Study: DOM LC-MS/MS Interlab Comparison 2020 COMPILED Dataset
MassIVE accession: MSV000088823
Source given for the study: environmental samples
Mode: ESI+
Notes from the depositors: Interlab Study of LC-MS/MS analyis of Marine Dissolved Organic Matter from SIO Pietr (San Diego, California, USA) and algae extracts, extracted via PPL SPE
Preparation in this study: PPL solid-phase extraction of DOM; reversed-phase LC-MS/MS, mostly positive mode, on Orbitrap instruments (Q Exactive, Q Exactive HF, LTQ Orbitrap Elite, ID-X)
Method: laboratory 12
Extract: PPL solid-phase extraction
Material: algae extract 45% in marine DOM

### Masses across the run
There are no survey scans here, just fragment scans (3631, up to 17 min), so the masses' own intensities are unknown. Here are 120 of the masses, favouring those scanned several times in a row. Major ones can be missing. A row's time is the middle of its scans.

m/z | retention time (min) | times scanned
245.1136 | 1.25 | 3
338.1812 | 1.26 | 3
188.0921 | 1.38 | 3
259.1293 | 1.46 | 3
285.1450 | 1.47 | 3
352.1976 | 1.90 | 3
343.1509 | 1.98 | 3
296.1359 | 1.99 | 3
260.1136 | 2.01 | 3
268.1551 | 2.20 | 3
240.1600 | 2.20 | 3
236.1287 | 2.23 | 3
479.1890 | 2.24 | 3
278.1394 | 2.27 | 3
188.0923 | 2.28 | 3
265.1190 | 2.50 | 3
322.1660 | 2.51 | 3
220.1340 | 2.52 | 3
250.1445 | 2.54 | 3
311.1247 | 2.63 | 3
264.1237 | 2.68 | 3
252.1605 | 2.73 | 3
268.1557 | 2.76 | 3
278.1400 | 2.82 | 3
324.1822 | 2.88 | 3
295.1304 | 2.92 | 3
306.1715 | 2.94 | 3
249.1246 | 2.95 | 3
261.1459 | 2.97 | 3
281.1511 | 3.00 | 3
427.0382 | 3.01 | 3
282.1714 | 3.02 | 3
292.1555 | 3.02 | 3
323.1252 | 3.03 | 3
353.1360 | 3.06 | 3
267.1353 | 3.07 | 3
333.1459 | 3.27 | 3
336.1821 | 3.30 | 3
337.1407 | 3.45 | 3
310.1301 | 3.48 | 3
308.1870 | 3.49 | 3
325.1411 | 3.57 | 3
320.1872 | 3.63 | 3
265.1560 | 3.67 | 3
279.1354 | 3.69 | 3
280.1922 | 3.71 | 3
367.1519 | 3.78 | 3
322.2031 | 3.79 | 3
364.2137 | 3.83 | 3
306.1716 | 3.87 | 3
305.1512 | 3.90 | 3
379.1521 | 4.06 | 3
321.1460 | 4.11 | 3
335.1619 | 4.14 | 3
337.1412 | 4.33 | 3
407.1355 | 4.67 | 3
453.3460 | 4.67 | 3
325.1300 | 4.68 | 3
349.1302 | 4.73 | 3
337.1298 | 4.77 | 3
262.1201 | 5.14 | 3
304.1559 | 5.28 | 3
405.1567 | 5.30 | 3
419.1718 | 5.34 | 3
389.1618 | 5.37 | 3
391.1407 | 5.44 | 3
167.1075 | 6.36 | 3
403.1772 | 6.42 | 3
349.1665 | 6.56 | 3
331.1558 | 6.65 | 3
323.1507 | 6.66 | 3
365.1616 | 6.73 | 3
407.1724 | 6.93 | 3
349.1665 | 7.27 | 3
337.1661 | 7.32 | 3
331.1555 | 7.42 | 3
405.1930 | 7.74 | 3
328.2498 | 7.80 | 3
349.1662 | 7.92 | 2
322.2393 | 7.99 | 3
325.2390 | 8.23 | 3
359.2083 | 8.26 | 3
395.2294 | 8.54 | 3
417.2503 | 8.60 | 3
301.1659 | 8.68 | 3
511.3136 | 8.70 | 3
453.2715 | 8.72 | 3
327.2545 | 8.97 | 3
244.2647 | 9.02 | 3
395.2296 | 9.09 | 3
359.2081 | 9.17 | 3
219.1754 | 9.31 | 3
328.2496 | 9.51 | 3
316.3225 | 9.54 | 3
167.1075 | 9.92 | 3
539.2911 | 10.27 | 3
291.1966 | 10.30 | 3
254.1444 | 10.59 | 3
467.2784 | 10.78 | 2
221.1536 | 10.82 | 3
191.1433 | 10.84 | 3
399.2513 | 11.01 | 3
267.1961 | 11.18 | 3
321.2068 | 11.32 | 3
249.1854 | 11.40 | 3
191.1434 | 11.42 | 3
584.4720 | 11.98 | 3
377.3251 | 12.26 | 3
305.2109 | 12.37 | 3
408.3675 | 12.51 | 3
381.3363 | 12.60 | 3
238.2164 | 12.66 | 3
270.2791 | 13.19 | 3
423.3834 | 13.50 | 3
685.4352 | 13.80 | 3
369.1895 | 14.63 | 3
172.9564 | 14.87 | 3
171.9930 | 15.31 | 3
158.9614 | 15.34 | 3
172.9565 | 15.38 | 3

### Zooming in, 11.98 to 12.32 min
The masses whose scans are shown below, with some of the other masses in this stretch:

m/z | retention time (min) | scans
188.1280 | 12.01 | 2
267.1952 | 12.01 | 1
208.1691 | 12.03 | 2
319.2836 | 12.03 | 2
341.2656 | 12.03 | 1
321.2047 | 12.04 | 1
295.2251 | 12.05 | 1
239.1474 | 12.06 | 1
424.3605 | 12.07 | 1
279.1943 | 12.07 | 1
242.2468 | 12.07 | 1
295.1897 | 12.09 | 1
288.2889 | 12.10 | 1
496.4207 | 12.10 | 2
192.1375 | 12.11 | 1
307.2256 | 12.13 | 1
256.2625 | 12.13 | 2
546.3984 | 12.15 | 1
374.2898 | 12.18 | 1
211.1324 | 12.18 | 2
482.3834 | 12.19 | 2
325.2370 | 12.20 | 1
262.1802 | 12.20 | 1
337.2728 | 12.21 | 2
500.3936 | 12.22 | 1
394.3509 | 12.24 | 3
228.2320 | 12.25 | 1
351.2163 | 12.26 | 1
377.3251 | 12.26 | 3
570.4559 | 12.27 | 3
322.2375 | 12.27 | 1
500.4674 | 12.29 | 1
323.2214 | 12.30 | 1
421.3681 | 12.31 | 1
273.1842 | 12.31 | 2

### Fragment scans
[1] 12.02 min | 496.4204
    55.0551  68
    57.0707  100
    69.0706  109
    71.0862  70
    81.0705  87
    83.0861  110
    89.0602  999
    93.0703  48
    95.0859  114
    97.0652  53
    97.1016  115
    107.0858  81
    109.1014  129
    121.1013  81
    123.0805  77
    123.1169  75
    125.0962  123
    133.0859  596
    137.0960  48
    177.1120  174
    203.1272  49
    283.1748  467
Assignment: C26H58NO7+; most likely C26H54O7 as [M+NH4]+. No structure assigned. A better scan would help confirm this. Estimated probability 0.80.
Chance of each structure for C26H54O7 [M+NH4]+:
- 3,6,9,12,15,18-Hexaoxadotriacontan-1-ol, CCCCCCCCCCCCCCOCCOCCOCCOCCOCCOCCO (25%)
- CCCCCCCCCCCCC(C)OCCOCCOCCOCCOCCOCCO (in silico) (5%)
- other (70%)
Fragment ions:
- 55.0551 C4H7+
- 57.0707 C4H9+
- 69.0706 C5H9+
- 71.0862 C5H11+
- 81.0705 C6H9+
- 83.0861 C6H11+
- 93.0703 C7H9+
- 95.0859 C7H11+
- 97.0652 C6H9O+
- 97.1016 C7H13+
- 107.0858 C8H11+
- 109.1014 C8H13+
- 123.1169 C9H15+
- 125.0962 C8H13O+
- 137.0960 C9H13O+

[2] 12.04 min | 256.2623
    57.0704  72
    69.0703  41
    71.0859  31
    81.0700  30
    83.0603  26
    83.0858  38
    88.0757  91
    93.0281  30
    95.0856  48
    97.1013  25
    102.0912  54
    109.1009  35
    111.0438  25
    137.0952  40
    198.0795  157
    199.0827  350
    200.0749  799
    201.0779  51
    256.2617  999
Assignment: Low-mass fragments fit 88.0757 C4H10NO+, 69.0703 C5H9+, 57.0704 C4H9+.

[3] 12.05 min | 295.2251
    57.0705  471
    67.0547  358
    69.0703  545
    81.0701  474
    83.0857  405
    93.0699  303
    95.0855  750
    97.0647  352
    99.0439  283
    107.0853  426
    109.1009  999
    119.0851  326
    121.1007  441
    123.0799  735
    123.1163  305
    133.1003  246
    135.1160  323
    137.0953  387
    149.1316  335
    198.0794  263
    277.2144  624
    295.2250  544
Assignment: Neutral losses: H2O to 277.2144. Low-mass fragments fit 109.1009 C8H13+, 107.0853 C8H11+, 95.0855 C7H11+, 93.0699 C7H9+, 83.0857 C6H11+, 81.0701 C6H9+, 69.0703 C5H9+, 67.0547 C5H7+, 57.0705 C4H9+.

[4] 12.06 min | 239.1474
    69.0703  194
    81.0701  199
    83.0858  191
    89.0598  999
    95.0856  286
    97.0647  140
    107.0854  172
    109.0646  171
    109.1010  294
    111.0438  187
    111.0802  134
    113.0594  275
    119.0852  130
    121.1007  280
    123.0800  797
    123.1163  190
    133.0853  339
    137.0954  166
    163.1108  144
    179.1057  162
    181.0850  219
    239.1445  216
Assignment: Low-mass fragments fit 109.1010 C8H13+, 107.0854 C8H11+, 95.0856 C7H11+, 89.0598 C4H9O2+, 83.0858 C6H11+, 81.0701 C6H9+, 69.0703 C5H9+. Often a marker: 89.0598 (polyethylene glycol unit); isomers are possible.

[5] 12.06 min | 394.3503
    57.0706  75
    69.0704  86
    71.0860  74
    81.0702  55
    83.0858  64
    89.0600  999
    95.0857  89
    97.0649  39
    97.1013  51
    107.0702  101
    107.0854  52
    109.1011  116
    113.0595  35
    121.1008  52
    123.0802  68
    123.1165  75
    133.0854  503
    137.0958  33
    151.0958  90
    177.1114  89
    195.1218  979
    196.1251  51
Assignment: Low-mass fragments fit 109.1011 C8H13+, 107.0854 C8H11+, 107.0702 C4H11O3+, 97.1013 C7H13+, 95.0857 C7H11+, 89.0600 C4H9O2+, 83.0858 C6H11+, 81.0702 C6H9+, 71.0860 C5H11+, 69.0704 C5H9+, 57.0706 C4H9+. Often a marker: 89.0600 (polyethylene glycol unit); isomers are possible.

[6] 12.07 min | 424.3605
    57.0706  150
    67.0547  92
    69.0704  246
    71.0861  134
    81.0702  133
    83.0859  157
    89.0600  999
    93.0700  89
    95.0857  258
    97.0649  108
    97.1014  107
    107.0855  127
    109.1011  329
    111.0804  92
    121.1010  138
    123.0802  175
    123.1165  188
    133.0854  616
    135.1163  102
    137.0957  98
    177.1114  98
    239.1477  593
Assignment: Low-mass fragments fit 109.1011 C8H13+, 107.0855 C8H11+, 97.1014 C7H13+, 95.0857 C7H11+, 93.0700 C7H9+, 89.0600 C4H9O2+, 83.0859 C6H11+, 81.0702 C6H9+, 71.0861 C5H11+, 69.0704 C5H9+, 67.0547 C5H7+, 57.0706 C4H9+. Often a marker: 89.0600 (polyethylene glycol unit); isomers are possible.

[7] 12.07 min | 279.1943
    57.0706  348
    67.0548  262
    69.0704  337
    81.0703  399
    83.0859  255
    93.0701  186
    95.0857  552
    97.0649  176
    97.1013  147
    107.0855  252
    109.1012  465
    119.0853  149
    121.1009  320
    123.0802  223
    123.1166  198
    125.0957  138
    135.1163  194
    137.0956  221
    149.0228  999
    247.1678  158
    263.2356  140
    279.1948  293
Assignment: Neutral losses: CH4O to 247.1678. Low-mass fragments fit 109.1012 C8H13+, 107.0855 C8H11+, 97.1013 C7H13+, 95.0857 C7H11+, 93.0701 C7H9+, 83.0859 C6H11+, 81.0703 C6H9+, 69.0704 C5H9+, 67.0548 C5H7+, 57.0706 C4H9+.

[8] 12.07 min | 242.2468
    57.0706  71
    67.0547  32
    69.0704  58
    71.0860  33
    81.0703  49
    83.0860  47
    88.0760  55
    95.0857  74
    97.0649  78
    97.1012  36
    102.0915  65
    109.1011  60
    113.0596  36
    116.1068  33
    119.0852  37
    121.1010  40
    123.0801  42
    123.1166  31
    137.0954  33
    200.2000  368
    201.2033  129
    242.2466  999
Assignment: Neutral losses: C3H6 to 200.2000. Low-mass fragments fit 97.1012 C7H13+, 88.0760 C4H10NO+, 83.0860 C6H11+, 71.0860 C5H11+, 69.0704 C5H9+, 57.0706 C4H9+.

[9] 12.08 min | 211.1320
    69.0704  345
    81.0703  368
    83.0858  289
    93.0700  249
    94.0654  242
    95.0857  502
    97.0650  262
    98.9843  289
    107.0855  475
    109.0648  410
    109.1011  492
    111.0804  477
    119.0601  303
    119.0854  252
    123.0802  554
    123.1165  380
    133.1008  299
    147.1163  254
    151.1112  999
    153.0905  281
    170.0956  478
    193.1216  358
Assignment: C12H19O3+; most likely C12H18O3 as [M+H]+. No structure assigned. Estimated probability 0.86.
Fragment ions:
- 69.0704 C5H9+
- 81.0703 C6H9+
- 83.0858 C6H11+
- 93.0700 C7H9+
- 95.0857 C7H11+
- 97.0650 C6H9O+
- 107.0855 C8H11+
- 109.0648 C7H9O+
- 109.1011 C8H13+
- 111.0804 C7H11O+
- 119.0854 C9H11+

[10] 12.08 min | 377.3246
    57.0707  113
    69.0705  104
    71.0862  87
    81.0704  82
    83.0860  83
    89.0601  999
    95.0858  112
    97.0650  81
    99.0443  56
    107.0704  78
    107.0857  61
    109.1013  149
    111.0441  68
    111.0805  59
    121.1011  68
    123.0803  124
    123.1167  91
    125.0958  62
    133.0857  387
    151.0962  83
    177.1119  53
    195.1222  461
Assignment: Tentatively 2-[2-[2-(2-tridecoxyethoxy)ethoxy]ethoxy]ethanol, CCCCCCCCCCCCCOCCOCCOCCOCCO or a related isomer (C21H44O5, [M+H]+). Estimated probability 0.57.
Fragment ions:
- 57.0707 C4H9+
- 69.0705 C5H9+
- 71.0862 C5H11+
- 81.0704 C6H9+
- 83.0860 C6H11+
- 95.0858 C7H11+
- 97.0650 C6H9O+
- 99.0443 C5H7O2+
- 107.0704 C4H11O3+
- 107.0857 C8H11+
- 109.1013 C8H13+
- 111.0441 C6H7O2+
- 111.0805 C7H11O+
- 123.1167 C9H15+

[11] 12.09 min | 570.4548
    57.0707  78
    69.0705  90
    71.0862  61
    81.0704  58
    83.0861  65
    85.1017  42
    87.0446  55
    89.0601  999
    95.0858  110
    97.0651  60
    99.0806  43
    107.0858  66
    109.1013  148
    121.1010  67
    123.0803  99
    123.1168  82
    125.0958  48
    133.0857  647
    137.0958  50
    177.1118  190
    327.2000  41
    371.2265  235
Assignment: Low-mass fragments fit 123.1168 C9H15+, 109.1013 C8H13+, 107.0858 C8H11+, 95.0858 C7H11+, 89.0601 C4H9O2+, 87.0446 C4H7O2+, 83.0861 C6H11+, 81.0704 C6H9+, 71.0862 C5H11+, 69.0705 C5H9+, 57.0707 C4H9+. Often a marker: 89.0601 (polyethylene glycol unit); isomers are possible.

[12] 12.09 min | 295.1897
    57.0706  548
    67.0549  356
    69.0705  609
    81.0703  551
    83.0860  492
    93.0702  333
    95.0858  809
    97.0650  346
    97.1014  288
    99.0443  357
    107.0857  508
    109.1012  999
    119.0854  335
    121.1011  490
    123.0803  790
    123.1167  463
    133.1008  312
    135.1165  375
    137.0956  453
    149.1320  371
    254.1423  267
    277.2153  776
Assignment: Ion formula probably C17H27O4+. A better scan would help confirm this. Estimated probability 0.77.
Fragment ions:
- 57.0706 C4H9+
- 67.0549 C5H7+
- 69.0705 C5H9+
- 81.0703 C6H9+
- 83.0860 C6H11+
- 93.0702 C7H9+
- 95.0858 C7H11+
- 97.0650 C6H9O+
- 97.1014 C7H13+
- 99.0443 C5H7O2+
- 107.0857 C8H11+
- 109.1012 C8H13+
- 119.0854 C9H11+
- 123.1167 C9H15+

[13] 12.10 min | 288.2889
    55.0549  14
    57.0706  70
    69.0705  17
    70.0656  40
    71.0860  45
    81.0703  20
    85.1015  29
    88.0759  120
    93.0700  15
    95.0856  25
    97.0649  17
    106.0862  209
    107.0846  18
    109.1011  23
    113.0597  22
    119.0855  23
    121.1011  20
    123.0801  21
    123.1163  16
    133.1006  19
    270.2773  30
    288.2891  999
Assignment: Low-mass fragments fit 106.0862 C4H12NO2+, 88.0759 C4H10NO+, 85.1015 C6H13+, 81.0703 C6H9+, 71.0860 C5H11+, 70.0656 C4H8N+, 69.0705 C5H9+, 57.0706 C4H9+, 55.0549 C4H7+. Often a marker: 70.0656 (proline immonium); isomers are possible.

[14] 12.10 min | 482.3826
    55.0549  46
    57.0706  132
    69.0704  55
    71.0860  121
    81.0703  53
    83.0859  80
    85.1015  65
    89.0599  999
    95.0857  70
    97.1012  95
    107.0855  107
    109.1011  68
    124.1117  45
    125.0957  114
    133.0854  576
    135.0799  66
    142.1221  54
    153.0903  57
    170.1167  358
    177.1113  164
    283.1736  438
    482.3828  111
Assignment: Low-mass fragments fit 109.1011 C8H13+, 107.0855 C8H11+, 97.1012 C7H13+, 95.0857 C7H11+, 89.0599 C4H9O2+, 85.1015 C6H13+, 83.0859 C6H11+, 81.0703 C6H9+, 71.0860 C5H11+, 69.0704 C5H9+, 57.0706 C4H9+. Often a marker: 89.0599 (polyethylene glycol unit); isomers are possible.

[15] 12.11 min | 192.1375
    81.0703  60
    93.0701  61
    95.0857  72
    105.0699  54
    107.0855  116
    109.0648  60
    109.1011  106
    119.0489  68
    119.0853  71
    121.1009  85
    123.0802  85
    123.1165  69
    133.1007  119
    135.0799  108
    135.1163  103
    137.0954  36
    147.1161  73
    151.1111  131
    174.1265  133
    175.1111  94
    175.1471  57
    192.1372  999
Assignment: Neutral losses: NH3 to 175.1111, H2O to 174.1265, CH3NO to 147.1161. Low-mass fragments fit 119.0853 C9H11+, 109.1011 C8H13+, 107.0855 C8H11+, 105.0699 C8H9+, 95.0857 C7H11+, 93.0701 C7H9+, 81.0703 C6H9+.

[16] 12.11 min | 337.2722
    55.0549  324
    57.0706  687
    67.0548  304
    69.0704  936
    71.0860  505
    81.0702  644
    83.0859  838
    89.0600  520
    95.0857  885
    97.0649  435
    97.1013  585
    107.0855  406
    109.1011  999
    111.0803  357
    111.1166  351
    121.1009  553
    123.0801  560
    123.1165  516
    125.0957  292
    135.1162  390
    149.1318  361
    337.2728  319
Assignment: Low-mass fragments fit 111.1166 C8H15+, 109.1011 C8H13+, 107.0855 C8H11+, 97.1013 C7H13+, 95.0857 C7H11+, 89.0600 C4H9O2+, 83.0859 C6H11+, 81.0702 C6H9+, 71.0860 C5H11+, 69.0704 C5H9+, 67.0548 C5H7+, 57.0706 C4H9+, 55.0549 C4H7+. Often a marker: 89.0600 (polyethylene glycol unit); isomers are possible.

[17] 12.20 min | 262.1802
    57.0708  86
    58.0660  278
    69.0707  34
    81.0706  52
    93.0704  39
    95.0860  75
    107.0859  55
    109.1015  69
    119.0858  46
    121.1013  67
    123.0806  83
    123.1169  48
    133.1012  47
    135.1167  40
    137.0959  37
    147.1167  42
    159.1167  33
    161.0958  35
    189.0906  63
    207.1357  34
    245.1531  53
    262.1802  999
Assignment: Ion formula C16H24NO2+; adduct and structure open. A better scan would help confirm this. Estimated probability 0.96.
Fragment ions:
- 57.0708 C4H9+
- 58.0660 C3H8N+
- 69.0707 C5H9+
- 81.0706 C6H9+
- 93.0704 C7H9+
- 95.0860 C7H11+
- 107.0859 C8H11+
- 109.1015 C8H13+
- 119.0858 C9H11+
- 123.1169 C9H15+
- 135.1167 C10H15+
- 147.1167 C11H15+
- 262.1802 C16H24NO2+ precursor

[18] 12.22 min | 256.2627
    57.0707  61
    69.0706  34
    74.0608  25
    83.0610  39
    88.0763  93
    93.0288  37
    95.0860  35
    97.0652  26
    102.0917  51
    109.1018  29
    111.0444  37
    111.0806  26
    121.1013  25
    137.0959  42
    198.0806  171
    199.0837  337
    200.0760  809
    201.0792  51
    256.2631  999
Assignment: Low-mass fragments fit 88.0763 C4H10NO+, 57.0707 C4H9+.

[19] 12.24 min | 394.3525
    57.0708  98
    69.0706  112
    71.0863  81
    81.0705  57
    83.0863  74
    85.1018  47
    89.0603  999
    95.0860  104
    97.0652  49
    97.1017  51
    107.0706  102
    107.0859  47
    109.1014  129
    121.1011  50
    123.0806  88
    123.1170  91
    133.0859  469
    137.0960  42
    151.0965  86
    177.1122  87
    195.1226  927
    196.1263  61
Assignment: C21H48NO5+; most likely C21H44O5 as [M+NH4]+. No structure assigned. A better scan would help confirm this. Estimated probability 0.89.
Chance of each structure for C21H44O5 [M+NH4]+:
- 2-[2-[2-(2-tridecoxyethoxy)ethoxy]ethoxy]ethanol, CCCCCCCCCCCCCOCCOCCOCCOCCO (10%)
- 2-[2-[2-(2-tridecan-7-yloxyethoxy)ethoxy]ethoxy]ethanol, CCCCCCC(CCCCCC)OCCOCCOCCOCCO (5%)
- CCCCCCCCCCCC(C)OCCOCCOCCOCCO (in silico) (4%)
- other (81%)
Fragment ions:
- 57.0708 C4H9+
- 69.0706 C5H9+
- 71.0863 C5H11+
- 81.0705 C6H9+
- 83.0863 C6H11+
- 85.1018 C6H13+
- 95.0860 C7H11+
- 97.0652 C6H9O+
- 97.1017 C7H13+
- 107.0706 C4H11O3+
- 107.0859 C8H11+
- 109.1014 C8H13+
- 123.1170 C9H15+
- 137.0960 C9H13O+
- 151.0965 C6H15O4+

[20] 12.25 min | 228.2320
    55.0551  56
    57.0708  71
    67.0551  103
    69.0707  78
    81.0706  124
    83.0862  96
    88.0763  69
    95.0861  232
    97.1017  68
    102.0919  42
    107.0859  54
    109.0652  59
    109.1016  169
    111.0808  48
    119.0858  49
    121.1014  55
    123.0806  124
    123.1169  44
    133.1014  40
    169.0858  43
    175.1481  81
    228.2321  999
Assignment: Ion formula probably C14H30NO+. A better scan would help confirm this. Estimated probability 0.75.
Fragment ions:
- 55.0551 C4H7+
- 57.0708 C4H9+
- 67.0551 C5H7+
- 69.0707 C5H9+
- 81.0706 C6H9+
- 83.0862 C6H11+
- 88.0763 C4H10NO+
- 95.0861 C7H11+
- 97.1017 C7H13+
- 102.0919 C5H12NO+
- 107.0859 C8H11+
- 109.1016 C8H13+
- 111.0808 C7H11O+
- 123.1169 C9H15+
- 228.2321 C14H30NO+ precursor

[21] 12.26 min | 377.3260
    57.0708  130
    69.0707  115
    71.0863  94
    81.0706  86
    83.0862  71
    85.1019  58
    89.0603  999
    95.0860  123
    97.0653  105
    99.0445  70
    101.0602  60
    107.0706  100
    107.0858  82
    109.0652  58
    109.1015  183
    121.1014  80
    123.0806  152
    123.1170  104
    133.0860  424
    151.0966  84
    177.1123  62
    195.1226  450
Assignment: Tentatively 2-[2-[2-(2-tridecoxyethoxy)ethoxy]ethoxy]ethanol, CCCCCCCCCCCCCOCCOCCOCCOCCO or a related isomer (C21H44O5, [M+H]+). Estimated probability 0.58.
Fragment ions:
- 57.0708 C4H9+
- 69.0707 C5H9+
- 71.0863 C5H11+
- 81.0706 C6H9+
- 83.0862 C6H11+
- 85.1019 C6H13+
- 95.0860 C7H11+
- 97.0653 C6H9O+
- 99.0445 C5H7O2+
- 101.0602 C5H9O2+
- 107.0706 C4H11O3+
- 107.0858 C8H11+
- 109.0652 C7H9O+
- 109.1015 C8H13+
- 123.1170 C9H15+
- 151.0966 C6H15O4+

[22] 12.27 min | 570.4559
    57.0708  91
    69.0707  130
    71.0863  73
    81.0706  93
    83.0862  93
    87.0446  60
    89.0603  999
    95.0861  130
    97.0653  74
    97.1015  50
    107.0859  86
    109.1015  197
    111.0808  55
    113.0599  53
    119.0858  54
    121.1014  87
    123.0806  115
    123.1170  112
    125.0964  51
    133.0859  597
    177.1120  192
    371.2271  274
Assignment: C29H64NO9+; most likely C29H60O9 as [M+NH4]+. No structure assigned. A better scan would help confirm this. Estimated probability 0.80.
Chance of each structure for C29H60O9 [M+NH4]+:
- CCCCCCCCCCCC(C)OCCOCCOCCOCCOCCOCCOCCOCCO (19%)
- CCCCCCCCCCCCCOCCOCCOCCOCCOCCOCCOCCOCCO (10%)
- CCCCCCCCCCC(CC)OCCOCCOCCOCCOCCOCCOCCOCCO (in silico) (3%)
- other (68%)
Fragment ions:
- 57.0708 C4H9+
- 69.0707 C5H9+
- 71.0863 C5H11+
- 81.0706 C6H9+
- 83.0862 C6H11+
- 87.0446 C4H7O2+
- 89.0603 C4H9O2+
- 95.0861 C7H11+
- 97.0653 C6H9O+
- 97.1015 C7H13+
- 107.0859 C8H11+
- 109.1015 C8H13+
- 111.0808 C7H11O+
- 113.0599 C6H9O2+
- 119.0858 C9H11+
- 123.1170 C9H15+
- 125.0964 C8H13O+

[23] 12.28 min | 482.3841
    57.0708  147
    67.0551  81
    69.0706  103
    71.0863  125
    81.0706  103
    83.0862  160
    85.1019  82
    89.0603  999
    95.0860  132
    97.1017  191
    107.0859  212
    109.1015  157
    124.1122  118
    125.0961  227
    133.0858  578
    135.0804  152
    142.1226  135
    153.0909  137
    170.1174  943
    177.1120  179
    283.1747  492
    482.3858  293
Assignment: Ion formula probably C28H52NO5+. Another ion of the same compound would help confirm this. Estimated probability 0.65.
Fragment ions:
- 57.0708 C4H9+
- 67.0551 C5H7+
- 69.0706 C5H9+
- 71.0863 C5H11+
- 81.0706 C6H9+
- 83.0862 C6H11+
- 85.1019 C6H13+
- 95.0860 C7H11+
- 97.1017 C7H13+
- 107.0859 C8H11+
- 109.1015 C8H13+
- 124.1122 C8H14N+
- 125.0961 C8H13O+
- 142.1226 C8H16NO+
- 482.3858 C28H52NO5+ precursor

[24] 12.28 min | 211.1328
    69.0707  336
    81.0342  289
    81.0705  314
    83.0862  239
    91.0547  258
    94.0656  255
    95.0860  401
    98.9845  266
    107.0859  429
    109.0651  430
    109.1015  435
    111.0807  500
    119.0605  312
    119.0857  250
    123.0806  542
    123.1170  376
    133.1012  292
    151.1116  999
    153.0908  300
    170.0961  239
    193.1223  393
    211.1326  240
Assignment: C12H19O3+; most likely C12H18O3 as [M+H]+. No structure assigned. Estimated probability 0.86.
Fragment ions:
- 69.0707 C5H9+
- 81.0342 C5H5O+
- 81.0705 C6H9+
- 83.0862 C6H11+
- 91.0547 C7H7+
- 95.0860 C7H11+
- 107.0859 C8H11+
- 109.0651 C7H9O+
- 109.1015 C8H13+
- 111.0807 C7H11O+
- 119.0857 C9H11+
- 123.1170 C9H15+
- 211.1326 C12H19O3+ precursor

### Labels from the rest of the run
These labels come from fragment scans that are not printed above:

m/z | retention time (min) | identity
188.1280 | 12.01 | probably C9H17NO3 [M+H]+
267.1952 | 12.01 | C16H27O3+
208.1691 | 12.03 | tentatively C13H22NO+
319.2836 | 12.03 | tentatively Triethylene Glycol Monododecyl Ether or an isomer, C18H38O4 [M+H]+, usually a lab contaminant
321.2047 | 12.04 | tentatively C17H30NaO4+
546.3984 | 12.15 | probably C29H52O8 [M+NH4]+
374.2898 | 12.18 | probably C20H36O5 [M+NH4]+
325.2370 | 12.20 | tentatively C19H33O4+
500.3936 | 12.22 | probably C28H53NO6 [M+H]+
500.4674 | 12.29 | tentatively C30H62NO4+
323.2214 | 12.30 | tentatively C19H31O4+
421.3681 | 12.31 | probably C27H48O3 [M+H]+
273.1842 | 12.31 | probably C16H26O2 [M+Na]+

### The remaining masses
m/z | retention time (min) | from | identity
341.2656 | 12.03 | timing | probably [M+Na]+ of the molecule that gives 319.2836 (tentatively Triethylene Glycol Monododecyl Ether or an isomer), usually a lab contaminant
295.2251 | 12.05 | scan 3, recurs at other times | no label (perhaps background, or a peak's tail)
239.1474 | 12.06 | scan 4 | no label
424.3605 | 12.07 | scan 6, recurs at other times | no label (perhaps background, or a peak's tail)
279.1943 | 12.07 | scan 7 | no label
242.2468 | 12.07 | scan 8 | no label
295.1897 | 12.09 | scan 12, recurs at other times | tentatively C17H27O4+ (perhaps background, or a peak's tail)
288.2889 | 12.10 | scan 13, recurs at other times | no label (perhaps background, or a peak's tail)
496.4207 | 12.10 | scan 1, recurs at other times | probably C26H54O7 [M+NH4]+ (perhaps background, or a peak's tail)
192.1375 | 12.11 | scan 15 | no label
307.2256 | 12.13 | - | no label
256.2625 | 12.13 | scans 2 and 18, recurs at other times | no label (perhaps background, or a peak's tail)
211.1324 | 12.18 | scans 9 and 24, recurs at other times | probably C12H18O3 [M+H]+ (perhaps background, or a peak's tail)
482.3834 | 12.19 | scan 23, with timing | probably [M+H-H2O]+ of the molecule that gives 500.3936 (C28H53NO6)
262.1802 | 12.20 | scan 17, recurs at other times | probably C16H24NO2+ (perhaps background, or a peak's tail)
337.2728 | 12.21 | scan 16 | no label
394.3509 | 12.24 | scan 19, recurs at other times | probably C21H44O5 [M+NH4]+ (perhaps background, or a peak's tail)
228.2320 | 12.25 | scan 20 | tentatively C14H30NO+
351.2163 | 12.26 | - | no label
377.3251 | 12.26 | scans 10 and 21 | tentatively 2-[2-[2-(2-tridecoxyethoxy)ethoxy]ethoxy]ethanol or an isomer, C21H44O5 [M+H]+, usually a lab contaminant
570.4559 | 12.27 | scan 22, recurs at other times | probably C29H60O9 [M+NH4]+ (perhaps background, or a peak's tail)
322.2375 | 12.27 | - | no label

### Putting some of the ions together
- At 12.03 min, 2 masses probably come from one molecule, tentatively Triethylene Glycol Monododecyl Ether or an isomer (C18H38O4), usually a lab contaminant: 319.2836 [M+H]+ and 341.2656 [M+Na]+.
- At 12.22 min, 2 masses probably come from one molecule, C28H53NO6: 500.3936 [M+H]+ and 482.3834 [M+H-H2O]+.